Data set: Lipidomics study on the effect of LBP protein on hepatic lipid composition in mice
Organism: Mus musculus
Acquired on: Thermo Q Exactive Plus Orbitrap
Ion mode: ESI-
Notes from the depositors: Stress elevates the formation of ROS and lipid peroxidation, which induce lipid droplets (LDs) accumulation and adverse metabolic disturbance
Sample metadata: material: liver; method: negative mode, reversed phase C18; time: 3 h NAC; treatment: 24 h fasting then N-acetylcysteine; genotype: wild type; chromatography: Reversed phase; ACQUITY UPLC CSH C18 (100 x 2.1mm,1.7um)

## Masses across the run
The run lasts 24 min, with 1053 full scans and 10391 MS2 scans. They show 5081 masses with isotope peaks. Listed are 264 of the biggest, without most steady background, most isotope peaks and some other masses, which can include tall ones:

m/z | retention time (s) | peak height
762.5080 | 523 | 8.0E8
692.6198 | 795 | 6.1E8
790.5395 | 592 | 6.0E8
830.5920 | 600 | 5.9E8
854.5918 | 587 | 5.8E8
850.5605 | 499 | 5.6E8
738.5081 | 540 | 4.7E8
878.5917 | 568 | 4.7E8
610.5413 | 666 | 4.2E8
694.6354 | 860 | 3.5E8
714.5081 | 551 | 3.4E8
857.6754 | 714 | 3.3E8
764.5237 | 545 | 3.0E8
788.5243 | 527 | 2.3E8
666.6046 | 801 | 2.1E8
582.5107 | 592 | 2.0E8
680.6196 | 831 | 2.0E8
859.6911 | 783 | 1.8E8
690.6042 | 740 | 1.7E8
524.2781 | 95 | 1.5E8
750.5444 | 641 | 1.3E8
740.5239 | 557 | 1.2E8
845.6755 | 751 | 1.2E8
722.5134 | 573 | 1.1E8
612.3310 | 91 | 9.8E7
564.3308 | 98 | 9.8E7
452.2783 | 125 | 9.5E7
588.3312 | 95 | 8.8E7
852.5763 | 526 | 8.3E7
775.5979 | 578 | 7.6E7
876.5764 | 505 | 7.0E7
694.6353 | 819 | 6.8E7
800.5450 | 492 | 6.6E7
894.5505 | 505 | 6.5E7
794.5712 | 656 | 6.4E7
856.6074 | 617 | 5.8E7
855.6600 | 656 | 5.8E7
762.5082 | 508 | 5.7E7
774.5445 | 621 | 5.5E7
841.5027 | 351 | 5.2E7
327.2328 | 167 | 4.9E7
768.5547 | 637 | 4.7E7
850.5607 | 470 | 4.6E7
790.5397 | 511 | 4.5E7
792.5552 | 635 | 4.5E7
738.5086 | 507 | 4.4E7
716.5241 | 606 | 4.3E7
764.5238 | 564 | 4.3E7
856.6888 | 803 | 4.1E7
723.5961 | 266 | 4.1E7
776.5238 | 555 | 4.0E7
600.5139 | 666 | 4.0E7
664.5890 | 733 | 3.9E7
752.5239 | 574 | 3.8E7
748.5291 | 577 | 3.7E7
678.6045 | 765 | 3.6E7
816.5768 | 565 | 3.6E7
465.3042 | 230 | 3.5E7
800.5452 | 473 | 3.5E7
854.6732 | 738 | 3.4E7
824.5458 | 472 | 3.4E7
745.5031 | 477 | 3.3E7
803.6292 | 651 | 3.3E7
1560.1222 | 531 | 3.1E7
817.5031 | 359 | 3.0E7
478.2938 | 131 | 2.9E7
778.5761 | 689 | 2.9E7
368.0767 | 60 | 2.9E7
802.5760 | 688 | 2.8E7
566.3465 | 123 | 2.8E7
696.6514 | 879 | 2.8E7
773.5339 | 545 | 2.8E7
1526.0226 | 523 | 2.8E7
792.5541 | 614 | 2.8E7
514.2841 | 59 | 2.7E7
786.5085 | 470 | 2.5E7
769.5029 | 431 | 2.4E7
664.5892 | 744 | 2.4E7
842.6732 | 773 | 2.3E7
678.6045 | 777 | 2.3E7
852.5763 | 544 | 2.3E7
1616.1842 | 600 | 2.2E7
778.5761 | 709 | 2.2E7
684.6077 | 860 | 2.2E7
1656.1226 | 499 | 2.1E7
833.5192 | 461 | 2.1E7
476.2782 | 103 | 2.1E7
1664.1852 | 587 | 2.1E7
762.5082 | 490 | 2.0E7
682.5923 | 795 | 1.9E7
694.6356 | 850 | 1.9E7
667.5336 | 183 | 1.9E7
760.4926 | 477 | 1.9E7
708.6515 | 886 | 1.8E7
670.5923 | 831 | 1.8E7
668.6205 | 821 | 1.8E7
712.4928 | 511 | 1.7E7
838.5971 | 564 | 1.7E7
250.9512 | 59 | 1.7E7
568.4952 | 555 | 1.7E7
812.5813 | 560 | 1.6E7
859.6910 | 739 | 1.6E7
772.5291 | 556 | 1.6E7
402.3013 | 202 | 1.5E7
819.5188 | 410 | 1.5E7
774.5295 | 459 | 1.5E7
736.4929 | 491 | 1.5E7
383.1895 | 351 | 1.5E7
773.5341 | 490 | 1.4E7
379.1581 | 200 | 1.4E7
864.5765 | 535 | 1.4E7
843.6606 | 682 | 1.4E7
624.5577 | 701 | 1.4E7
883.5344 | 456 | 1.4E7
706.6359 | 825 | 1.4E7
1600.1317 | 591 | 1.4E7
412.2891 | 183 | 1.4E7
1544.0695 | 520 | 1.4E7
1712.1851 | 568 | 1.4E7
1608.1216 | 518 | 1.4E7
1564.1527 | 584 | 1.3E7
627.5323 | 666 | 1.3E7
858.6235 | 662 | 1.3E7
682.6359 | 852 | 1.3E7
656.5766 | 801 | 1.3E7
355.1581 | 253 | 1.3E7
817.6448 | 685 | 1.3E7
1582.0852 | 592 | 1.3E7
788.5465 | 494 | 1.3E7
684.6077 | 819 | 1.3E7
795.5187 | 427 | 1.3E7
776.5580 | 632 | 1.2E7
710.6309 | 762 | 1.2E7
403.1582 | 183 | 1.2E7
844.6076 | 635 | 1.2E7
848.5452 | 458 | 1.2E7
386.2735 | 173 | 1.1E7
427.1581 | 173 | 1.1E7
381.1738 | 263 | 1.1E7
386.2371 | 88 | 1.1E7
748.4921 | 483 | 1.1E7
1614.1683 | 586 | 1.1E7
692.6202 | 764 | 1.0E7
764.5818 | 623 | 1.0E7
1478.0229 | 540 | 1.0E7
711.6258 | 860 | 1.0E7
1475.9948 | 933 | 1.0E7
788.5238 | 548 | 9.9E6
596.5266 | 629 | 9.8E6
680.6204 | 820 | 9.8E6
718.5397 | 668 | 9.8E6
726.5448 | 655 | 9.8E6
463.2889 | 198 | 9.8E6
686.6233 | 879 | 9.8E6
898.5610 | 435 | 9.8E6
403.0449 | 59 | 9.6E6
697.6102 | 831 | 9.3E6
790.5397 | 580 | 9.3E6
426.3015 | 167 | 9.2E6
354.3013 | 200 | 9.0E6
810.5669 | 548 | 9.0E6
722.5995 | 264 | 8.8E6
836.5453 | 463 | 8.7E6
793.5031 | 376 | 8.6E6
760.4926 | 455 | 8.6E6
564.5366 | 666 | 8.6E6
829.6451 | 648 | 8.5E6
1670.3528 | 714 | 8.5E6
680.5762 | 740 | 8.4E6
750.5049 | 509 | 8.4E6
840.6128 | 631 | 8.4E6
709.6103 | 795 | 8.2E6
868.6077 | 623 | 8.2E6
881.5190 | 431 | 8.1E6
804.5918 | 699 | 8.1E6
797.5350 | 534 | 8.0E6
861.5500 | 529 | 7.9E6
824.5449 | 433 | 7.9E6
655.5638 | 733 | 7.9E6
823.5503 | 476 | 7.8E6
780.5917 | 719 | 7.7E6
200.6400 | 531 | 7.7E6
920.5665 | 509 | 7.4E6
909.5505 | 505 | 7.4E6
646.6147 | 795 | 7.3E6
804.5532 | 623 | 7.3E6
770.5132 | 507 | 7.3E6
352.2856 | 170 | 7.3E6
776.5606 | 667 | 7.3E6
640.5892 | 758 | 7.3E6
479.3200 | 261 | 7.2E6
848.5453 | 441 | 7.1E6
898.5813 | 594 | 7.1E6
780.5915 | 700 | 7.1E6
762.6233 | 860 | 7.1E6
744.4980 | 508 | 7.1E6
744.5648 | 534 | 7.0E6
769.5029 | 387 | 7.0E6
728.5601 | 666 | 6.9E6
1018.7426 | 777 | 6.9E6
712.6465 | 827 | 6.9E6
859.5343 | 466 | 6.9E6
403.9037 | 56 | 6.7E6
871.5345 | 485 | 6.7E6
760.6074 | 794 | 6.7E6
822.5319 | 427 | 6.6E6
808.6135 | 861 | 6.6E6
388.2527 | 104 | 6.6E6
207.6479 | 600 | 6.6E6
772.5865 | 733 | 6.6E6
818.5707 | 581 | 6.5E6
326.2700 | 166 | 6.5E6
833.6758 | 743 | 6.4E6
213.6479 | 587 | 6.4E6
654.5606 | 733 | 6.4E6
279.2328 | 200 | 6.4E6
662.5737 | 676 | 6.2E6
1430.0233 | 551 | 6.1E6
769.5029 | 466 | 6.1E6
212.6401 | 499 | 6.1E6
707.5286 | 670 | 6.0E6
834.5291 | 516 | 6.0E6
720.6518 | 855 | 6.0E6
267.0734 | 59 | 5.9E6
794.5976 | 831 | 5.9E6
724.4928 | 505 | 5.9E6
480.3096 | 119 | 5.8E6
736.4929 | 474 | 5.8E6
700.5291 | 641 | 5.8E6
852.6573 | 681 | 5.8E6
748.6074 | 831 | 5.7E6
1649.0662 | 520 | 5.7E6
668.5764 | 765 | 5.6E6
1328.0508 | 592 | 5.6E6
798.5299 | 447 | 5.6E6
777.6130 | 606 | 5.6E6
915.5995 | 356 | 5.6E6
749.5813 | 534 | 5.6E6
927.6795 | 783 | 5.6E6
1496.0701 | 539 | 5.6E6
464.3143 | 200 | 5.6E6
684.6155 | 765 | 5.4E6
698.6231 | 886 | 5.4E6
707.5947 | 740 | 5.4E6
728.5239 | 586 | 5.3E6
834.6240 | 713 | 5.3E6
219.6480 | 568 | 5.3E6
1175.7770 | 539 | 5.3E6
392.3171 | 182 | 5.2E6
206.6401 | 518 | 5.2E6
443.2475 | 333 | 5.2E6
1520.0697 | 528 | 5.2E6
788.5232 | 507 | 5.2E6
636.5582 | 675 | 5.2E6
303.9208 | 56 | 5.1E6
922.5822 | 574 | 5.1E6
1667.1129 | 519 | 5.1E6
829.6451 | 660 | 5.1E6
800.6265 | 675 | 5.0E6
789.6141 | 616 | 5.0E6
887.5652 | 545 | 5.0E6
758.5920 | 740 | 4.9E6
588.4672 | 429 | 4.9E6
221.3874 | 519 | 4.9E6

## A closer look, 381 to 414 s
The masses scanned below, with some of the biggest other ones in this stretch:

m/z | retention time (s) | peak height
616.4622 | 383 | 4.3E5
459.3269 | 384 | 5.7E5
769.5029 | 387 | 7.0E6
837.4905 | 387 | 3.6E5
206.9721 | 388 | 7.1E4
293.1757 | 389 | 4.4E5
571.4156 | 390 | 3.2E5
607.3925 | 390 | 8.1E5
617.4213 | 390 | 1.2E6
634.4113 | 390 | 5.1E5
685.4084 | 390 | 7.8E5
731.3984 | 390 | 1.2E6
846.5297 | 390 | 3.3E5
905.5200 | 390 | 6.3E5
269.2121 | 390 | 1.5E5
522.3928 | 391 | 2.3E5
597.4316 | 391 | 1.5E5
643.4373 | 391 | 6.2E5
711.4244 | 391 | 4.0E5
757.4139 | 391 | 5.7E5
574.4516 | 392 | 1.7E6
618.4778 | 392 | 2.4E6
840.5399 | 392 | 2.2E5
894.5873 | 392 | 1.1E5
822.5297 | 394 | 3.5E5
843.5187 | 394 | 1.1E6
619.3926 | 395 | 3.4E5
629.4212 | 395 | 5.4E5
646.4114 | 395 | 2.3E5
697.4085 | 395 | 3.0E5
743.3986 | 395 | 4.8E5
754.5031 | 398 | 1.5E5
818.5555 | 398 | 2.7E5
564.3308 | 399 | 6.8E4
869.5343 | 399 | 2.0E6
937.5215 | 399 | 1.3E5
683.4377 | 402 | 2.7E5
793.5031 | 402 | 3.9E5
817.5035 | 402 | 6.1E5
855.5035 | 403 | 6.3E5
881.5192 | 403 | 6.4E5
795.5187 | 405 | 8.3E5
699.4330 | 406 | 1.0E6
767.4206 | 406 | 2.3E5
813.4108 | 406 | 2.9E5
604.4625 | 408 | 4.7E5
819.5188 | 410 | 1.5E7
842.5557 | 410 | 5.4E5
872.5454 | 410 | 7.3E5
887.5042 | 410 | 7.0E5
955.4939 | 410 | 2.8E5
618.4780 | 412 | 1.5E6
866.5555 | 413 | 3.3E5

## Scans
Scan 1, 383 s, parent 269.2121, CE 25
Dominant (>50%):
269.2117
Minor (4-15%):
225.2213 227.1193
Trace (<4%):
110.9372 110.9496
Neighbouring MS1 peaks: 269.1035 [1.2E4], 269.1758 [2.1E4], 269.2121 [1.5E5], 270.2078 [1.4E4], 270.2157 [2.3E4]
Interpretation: Best ion formula, uncertain: C16H29O3-.

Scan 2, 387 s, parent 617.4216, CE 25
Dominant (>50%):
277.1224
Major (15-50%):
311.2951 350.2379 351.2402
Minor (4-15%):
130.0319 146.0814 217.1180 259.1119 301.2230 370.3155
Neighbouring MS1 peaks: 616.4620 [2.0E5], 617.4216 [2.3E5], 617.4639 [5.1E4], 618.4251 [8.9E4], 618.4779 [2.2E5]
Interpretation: Best ion formula, uncertain: C32H61N2O7S-. Confidence 0.66.
Annotated peaks:
  370.3155 C22H44NOS-
  351.2402 C20H33NO4-•
  311.2951 C20H39O2-
  146.0814 C6H12NO3-

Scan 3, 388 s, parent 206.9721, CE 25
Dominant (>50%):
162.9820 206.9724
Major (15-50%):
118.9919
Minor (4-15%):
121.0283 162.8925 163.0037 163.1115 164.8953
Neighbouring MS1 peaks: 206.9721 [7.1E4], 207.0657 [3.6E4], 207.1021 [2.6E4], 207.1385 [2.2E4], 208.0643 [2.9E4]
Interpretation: Reads as inorganic or metal-containing ion. This scan alone may not settle the call. Confidence 0.78. The spectrum may be mixed.

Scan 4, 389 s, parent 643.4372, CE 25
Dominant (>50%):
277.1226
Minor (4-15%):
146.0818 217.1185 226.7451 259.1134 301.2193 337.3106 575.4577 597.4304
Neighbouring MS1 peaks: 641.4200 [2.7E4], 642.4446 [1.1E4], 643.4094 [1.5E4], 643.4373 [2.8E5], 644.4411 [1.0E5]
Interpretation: Best ion formula, uncertain: C34H63N2O7S-. Confidence 0.89.
Annotated peaks:
  597.4304 C33H61N2O5S- (CH2O2 lost)
  337.3106 C22H41O2-
  259.1134 C19H15O-
  217.1185 C9H17N2O4-
  146.0818 C6H12NO3-

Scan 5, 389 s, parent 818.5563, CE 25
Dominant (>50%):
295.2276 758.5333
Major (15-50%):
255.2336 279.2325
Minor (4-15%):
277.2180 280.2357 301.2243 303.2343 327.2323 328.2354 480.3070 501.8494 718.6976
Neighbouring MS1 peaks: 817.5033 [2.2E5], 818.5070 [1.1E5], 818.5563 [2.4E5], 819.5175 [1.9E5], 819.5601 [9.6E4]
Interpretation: A weak lead: PC 34:2;O, C42H80NO9P, [M+HCOO]-. Confidence 0.55.
Annotated peaks:
  758.5333 C41H77NO9P- (C2H4O2 lost)
  327.2323 C22H31O2-
  295.2276 C18H31O3-
  279.2325 C18H31O2-
  277.2180 C18H29O2-
  255.2336 C16H31O2-

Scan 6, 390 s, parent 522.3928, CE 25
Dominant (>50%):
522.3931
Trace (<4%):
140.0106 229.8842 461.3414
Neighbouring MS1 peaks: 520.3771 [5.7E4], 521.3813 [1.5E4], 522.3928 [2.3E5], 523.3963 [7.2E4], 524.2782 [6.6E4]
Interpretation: Best ion formula, uncertain: C27H57NO6P-. This scan alone may not settle the call.

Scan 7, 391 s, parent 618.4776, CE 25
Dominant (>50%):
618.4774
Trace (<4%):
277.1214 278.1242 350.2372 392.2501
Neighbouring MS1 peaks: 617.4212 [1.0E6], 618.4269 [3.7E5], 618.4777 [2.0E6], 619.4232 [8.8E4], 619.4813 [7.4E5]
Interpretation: Ion C34H68NO6S-, likely [M-H]- of C34H69NO6S; structure open. Confidence 0.73. Likely class: Fatty Acyls. This scan alone may not settle the call.
Possible structures for C34H69NO6S [M-H]- (probability):
  Sulfobacin A, CC(C)CCCCCCCCCCCC(O)CC(=O)NC(CS(=O)(=O)O)C(O)CCCCCCCCCCCC(C)C 0.35
  other 0.65
Annotated peaks:
  618.4774 C34H68NO6S- precursor
  350.2372 C17H36NO4S-

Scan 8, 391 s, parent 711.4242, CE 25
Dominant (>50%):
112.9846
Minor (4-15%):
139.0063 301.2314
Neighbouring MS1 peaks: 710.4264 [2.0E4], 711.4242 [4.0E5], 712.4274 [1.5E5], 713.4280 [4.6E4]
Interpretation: Elutes with scan 4, and together they fit one molecule, C33H62N2O5S, as [M+HCOO]- there and [M+HCOO+HCOONa]- here. The ion is then C35H64N2NaO9S-.
Annotated peaks:
  301.2314 C16H33N2OS-
  139.0063 C3H7O4S-
  112.9846 C2H2NaO4-

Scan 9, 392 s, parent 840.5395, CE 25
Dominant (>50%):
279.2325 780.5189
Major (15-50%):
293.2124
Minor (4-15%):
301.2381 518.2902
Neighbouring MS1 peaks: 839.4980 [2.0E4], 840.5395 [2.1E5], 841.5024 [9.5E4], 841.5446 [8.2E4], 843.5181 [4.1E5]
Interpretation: Ion C45H79NO11P-, likely [M+HCOO]- of C44H78NO9P; structure open. Confidence 0.91. Likely class: Glycerophospholipids.
Annotated peaks:
  780.5189 C43H75NO9P- (C2H4O2 lost)
  301.2381 C17H33O4-
  293.2124 C18H29O3-
  279.2325 C18H31O2-

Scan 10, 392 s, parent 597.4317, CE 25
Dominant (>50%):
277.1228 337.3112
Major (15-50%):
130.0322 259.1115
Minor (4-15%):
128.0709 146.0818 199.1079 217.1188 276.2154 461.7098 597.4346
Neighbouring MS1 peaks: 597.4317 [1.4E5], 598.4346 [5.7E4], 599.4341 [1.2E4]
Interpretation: Comes out with scan 4, and the two masses fit one molecule, C33H62N2O5S, as [M+HCOO]- there and [M-H]- here. The ion is then C33H61N2O5S-.
Annotated peaks:
  597.4346 C33H61N2O5S- precursor
  337.3112 C22H41O2-
  259.1115 C11H19N2O3S-
  217.1188 C9H17N2O4-
  199.1079 C9H15N2O3-
  146.0818 C6H12NO3-
  130.0322 C5H8NOS-
  128.0709 C6H10NO2-

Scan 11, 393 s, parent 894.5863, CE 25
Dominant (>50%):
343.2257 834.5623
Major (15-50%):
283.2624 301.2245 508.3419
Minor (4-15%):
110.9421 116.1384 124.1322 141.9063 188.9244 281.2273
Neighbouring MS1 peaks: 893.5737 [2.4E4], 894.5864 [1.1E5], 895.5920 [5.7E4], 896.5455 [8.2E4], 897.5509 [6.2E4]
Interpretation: Likely the lipid PC 40:6;O (C48H84NO9P, [M+HCOO]-). Confidence 0.87.
Annotated peaks:
  834.5623 C47H81NO9P- (C2H4O2 lost)
  343.2257 C15H36O6P-
  281.2273 C21H29-

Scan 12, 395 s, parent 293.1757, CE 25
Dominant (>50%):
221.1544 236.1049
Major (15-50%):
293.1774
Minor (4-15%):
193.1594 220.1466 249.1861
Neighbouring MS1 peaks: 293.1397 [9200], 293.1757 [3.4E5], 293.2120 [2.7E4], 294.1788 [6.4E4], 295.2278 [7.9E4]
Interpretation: Ion formula C17H25O4-; adduct and structure open. Confidence 1.00.
Annotated peaks:
  293.1774 C17H25O4- precursor
  249.1861 C16H25O2- (CO2 lost)
  236.1049 C13H16O4-•
  221.1544 C14H21O2- (C3H4O2 lost)
  220.1466 C14H20O2-•
  193.1594 C13H21O-

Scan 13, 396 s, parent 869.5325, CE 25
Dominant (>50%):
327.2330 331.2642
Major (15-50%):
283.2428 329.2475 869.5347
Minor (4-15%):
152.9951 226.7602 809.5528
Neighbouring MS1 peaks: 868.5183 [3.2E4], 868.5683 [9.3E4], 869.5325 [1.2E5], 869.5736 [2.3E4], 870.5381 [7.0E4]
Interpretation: phosphatidylglycerol (or its isomer BMP); PG 22:4_22:6; C50H79O10P; [M-H]-.
Annotated peaks:
  869.5347 C50H78O10P- precursor
  331.2642 C22H35O2-
  329.2475 C22H33O2-
  327.2330 C22H31O2-
  283.2428 C21H31-
  152.9951 C3H6O5P-

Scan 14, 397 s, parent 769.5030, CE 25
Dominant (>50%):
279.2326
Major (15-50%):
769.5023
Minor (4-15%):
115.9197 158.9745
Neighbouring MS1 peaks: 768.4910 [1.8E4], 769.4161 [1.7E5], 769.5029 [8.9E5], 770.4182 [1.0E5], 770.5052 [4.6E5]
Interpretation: phosphatidylglycerol (or its isomer BMP); PG 18:2_18:2; C42H75O10P; [M-H]-. Chain lengths come from the fragments; sn-positions and double-bond positions are open.
Annotated peaks:
  769.5023 C42H74O10P- precursor
  279.2326 C18H31O2-

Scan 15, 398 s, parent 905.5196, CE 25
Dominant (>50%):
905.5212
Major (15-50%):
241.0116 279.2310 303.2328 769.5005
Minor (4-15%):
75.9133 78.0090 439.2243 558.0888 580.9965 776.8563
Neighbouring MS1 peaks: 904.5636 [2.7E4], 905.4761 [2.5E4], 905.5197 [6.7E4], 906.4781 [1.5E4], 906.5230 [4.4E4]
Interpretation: Level 3: PI 20:4_20:4 | C49H79O13P | [M-H]-.
Annotated peaks:
  905.5212 C49H78O13P- precursor
  769.5005 C42H74O10P-
  439.2243 C23H36O6P-
  303.2328 C20H31O2-
  241.0116 C6H10O8P-

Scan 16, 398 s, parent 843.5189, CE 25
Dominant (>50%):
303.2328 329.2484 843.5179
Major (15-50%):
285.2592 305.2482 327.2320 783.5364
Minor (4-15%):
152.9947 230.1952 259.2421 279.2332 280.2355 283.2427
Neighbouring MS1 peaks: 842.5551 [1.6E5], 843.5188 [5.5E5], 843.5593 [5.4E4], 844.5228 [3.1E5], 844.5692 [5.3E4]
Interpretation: Level 3: PG 20:4_22:5 | C48H77O10P | [M-H]-.
Annotated peaks:
  843.5179 C48H76O10P- precursor
  329.2484 C22H33O2-
  327.2320 C22H31O2-
  305.2482 C20H33O2-
  303.2328 C20H31O2-
  285.2592 C21H33-
  283.2427 C21H31-
  279.2332 C18H31O2-
  259.2421 C19H31-

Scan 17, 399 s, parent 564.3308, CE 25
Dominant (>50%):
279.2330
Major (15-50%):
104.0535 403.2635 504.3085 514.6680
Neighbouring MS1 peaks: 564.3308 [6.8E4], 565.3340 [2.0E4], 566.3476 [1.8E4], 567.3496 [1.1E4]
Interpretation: lysophosphatidylcholine; LPC 18:2; C26H50NO7P; [M+HCOO]-.
Annotated peaks:
  504.3085 C25H47NO7P- (C2H4O2 lost)
  279.2330 C18H31O2-

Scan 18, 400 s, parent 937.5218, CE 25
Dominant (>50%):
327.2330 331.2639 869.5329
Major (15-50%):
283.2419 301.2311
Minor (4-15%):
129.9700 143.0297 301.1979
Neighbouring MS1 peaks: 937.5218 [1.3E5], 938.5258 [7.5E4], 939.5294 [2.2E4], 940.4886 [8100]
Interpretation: Comes out with scan 13, and together they fit one molecule, C50H79O10P, as [M-H]- there and [M-H+HCOONa]- here. That would make the ion C51H79NaO12P-.
Annotated peaks:
  331.2639 C22H35O2-
  327.2330 C22H31O2-

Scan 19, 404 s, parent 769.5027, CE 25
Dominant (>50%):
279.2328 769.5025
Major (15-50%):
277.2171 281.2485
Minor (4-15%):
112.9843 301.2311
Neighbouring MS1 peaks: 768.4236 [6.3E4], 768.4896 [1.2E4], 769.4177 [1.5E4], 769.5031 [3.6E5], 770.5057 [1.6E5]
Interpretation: Lipid: PG 18:2_18:2 (C42H75O10P, [M-H]-).
Annotated peaks:
  769.5025 C42H74O10P- precursor
  281.2485 C18H33O2-
  279.2328 C18H31O2-
  277.2171 C18H29O2-

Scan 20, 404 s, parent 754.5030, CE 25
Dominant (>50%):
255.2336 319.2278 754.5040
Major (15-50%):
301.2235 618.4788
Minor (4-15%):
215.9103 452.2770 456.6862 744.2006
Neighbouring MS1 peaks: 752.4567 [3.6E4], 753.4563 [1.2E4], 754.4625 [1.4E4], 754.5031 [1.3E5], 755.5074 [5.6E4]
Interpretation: Ion C41H73NO9P-, likely [M-H]- of C41H74NO9P; structure open. Confidence 0.97. Likely class: Glycerophospholipids.
Annotated peaks:
  754.5040 C41H73NO9P- precursor
  618.4788 C38H67O4P-•
  452.2770 C21H43NO7P-
  319.2278 C20H31O3-
  255.2336 C16H31O2-

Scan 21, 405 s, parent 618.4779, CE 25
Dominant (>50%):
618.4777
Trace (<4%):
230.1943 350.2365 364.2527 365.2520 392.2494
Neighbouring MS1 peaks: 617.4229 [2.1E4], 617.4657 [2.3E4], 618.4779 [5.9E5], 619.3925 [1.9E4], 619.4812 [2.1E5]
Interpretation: Best ion formula, uncertain: C34H68NO6S-. Confidence 0.80.
Possible structures for C34H69NO6S [M-H]- (probability):
  Sulfobacin A, CC(C)CCCCCCCCCCCC(O)CC(=O)NC(CS(=O)(=O)O)C(O)CCCCCCCCCCCC(C)C 0.42
  CCCCCCCCCCCCCCCC(O)C(=O)NC(CS(=O)(=O)O)C(O)CCCCCCCCCCCCCC 0.07
  CCCCCCCCCCCCCCCC(O)C(CS(=O)(=O)O)NC(=O)C(O)CCCCCCCCCCCCCC 0.05
  other 0.46
Annotated peaks:
  618.4777 C34H68NO6S- precursor
  364.2527 C18H38NO4S-
  350.2365 C17H36NO4S-
  230.1943 C13H28NS-

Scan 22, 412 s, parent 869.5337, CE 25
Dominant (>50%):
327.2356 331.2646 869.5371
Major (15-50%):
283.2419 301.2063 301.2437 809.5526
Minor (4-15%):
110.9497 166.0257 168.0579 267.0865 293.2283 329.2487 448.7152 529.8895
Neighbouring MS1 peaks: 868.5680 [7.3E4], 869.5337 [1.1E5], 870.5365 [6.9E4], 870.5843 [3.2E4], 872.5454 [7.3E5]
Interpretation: Ion formula C50H78O10P-; adduct and structure open.

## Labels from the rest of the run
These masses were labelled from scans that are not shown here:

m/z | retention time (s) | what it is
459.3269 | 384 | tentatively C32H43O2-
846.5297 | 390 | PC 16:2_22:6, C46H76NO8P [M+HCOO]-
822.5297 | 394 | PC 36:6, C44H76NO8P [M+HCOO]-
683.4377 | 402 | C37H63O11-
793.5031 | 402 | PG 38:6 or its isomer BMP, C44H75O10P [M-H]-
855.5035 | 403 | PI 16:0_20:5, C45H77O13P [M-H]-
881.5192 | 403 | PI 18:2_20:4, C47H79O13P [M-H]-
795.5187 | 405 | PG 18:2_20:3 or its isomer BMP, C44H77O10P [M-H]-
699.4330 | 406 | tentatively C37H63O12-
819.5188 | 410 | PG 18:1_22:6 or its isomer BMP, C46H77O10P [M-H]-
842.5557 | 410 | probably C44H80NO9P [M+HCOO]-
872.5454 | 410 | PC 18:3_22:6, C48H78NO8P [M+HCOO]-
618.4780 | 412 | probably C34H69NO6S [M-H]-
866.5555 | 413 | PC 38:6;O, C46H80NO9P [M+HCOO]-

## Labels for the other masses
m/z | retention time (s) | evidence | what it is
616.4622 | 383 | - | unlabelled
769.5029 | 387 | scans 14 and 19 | PG 18:2_18:2 or its isomer BMP, C42H75O10P [M-H]-
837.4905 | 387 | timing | probably [M-H+HCOONa]- of the molecule that gives 769.5029 (PG 18:2_18:2 or its isomer BMP)
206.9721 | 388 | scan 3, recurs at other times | probably an inorganic or metal-containing ion (perhaps background, or a peak's tail)
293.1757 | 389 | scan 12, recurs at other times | C17H25O4- (perhaps background, or a peak's tail)
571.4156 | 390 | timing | probably [M-H]- of the molecule that gives 617.4213 (tentatively C31H60N2O5S)
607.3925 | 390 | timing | probably [M+Cl]- of the molecule that gives 617.4213 (tentatively C31H60N2O5S)
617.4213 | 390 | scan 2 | tentatively C32H61N2O7S-, which with 571.4156, 607.3925, 634.4113 and 685.4084 fits [M+HCOO]- of C31H60N2O5S
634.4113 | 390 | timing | probably [M+NO3]- of the molecule that gives 617.4213 (tentatively C31H60N2O5S)
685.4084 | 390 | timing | probably [M+HCOO+HCOONa]- of the molecule that gives 617.4213 (tentatively C31H60N2O5S)
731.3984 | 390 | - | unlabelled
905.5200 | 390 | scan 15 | PI 20:4_20:4, C49H79O13P [M-H]-
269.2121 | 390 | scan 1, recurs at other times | tentatively C16H29O3- (perhaps background, or a peak's tail)
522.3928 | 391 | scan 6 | tentatively C27H57NO6P-
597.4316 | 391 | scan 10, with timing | probably [M-H]- of the molecule that gives 643.4373 (tentatively C33H62N2O5S)
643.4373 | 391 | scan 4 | tentatively C34H63N2O7S-, which with 597.4316 and 711.4244 fits [M+HCOO]- of C33H62N2O5S
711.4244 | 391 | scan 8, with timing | probably [M+HCOO+HCOONa]- of the molecule that gives 643.4373 (tentatively C33H62N2O5S)
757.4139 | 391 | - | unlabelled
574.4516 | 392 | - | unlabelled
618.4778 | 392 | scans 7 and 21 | probably C34H69NO6S [M-H]-
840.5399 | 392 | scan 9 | probably C44H78NO9P [M+HCOO]-
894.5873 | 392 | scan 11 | likely PC 40:6;O, C48H84NO9P [M+HCOO]-
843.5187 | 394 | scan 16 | PG 20:4_22:5 or its isomer BMP, C48H77O10P [M-H]-
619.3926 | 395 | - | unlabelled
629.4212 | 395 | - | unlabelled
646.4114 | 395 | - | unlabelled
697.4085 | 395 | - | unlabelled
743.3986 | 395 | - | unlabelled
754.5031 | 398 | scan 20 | probably C41H74NO9P [M-H]-
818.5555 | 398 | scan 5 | tentatively PC 34:2;O, C42H80NO9P [M+HCOO]-
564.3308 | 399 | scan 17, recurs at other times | LPC 18:2, C26H50NO7P [M+HCOO]- (perhaps background, or a peak's tail)
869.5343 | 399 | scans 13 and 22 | PG 22:4_22:6 or its isomer BMP, C50H79O10P [M-H]-
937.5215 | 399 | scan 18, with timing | probably [M-H+HCOONa]- of the molecule that gives 869.5343 (PG 22:4_22:6 or its isomer BMP)
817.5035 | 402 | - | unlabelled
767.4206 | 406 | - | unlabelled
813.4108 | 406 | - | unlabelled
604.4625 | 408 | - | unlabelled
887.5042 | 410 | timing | probably [M-H+HCOONa]- of the molecule that gives 819.5188 (PG 18:1_22:6 or its isomer BMP)
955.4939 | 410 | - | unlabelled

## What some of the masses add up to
- At 387 s, 2 masses probably come from one molecule, PG 18:2_18:2 or its isomer BMP (C42H75O10P): 769.5029 [M-H]- and 837.4905 [M-H+HCOONa]-.
- At 390 s, 5 masses probably come from one molecule, C31H60N2O5S: 617.4213 [M+HCOO]-, 571.4156 [M-H]-, 607.3925 [M+Cl]-, 634.4113 [M+NO3]- and 685.4084 [M+HCOO+HCOONa]-.
- At 391 s, 3 masses probably come from one molecule, C33H62N2O5S: 643.4373 [M+HCOO]-, 597.4316 [M-H]- and 711.4244 [M+HCOO+HCOONa]-.
- At 399 s, 2 masses probably come from one molecule, PG 22:4_22:6 or its isomer BMP (C50H79O10P): 869.5343 [M-H]- and 937.5215 [M-H+HCOONa]-.
- At 410 s, 2 masses probably come from one molecule, PG 18:1_22:6 or its isomer BMP (C46H77O10P): 819.5188 [M-H]- and 887.5042 [M-H+HCOONa]-.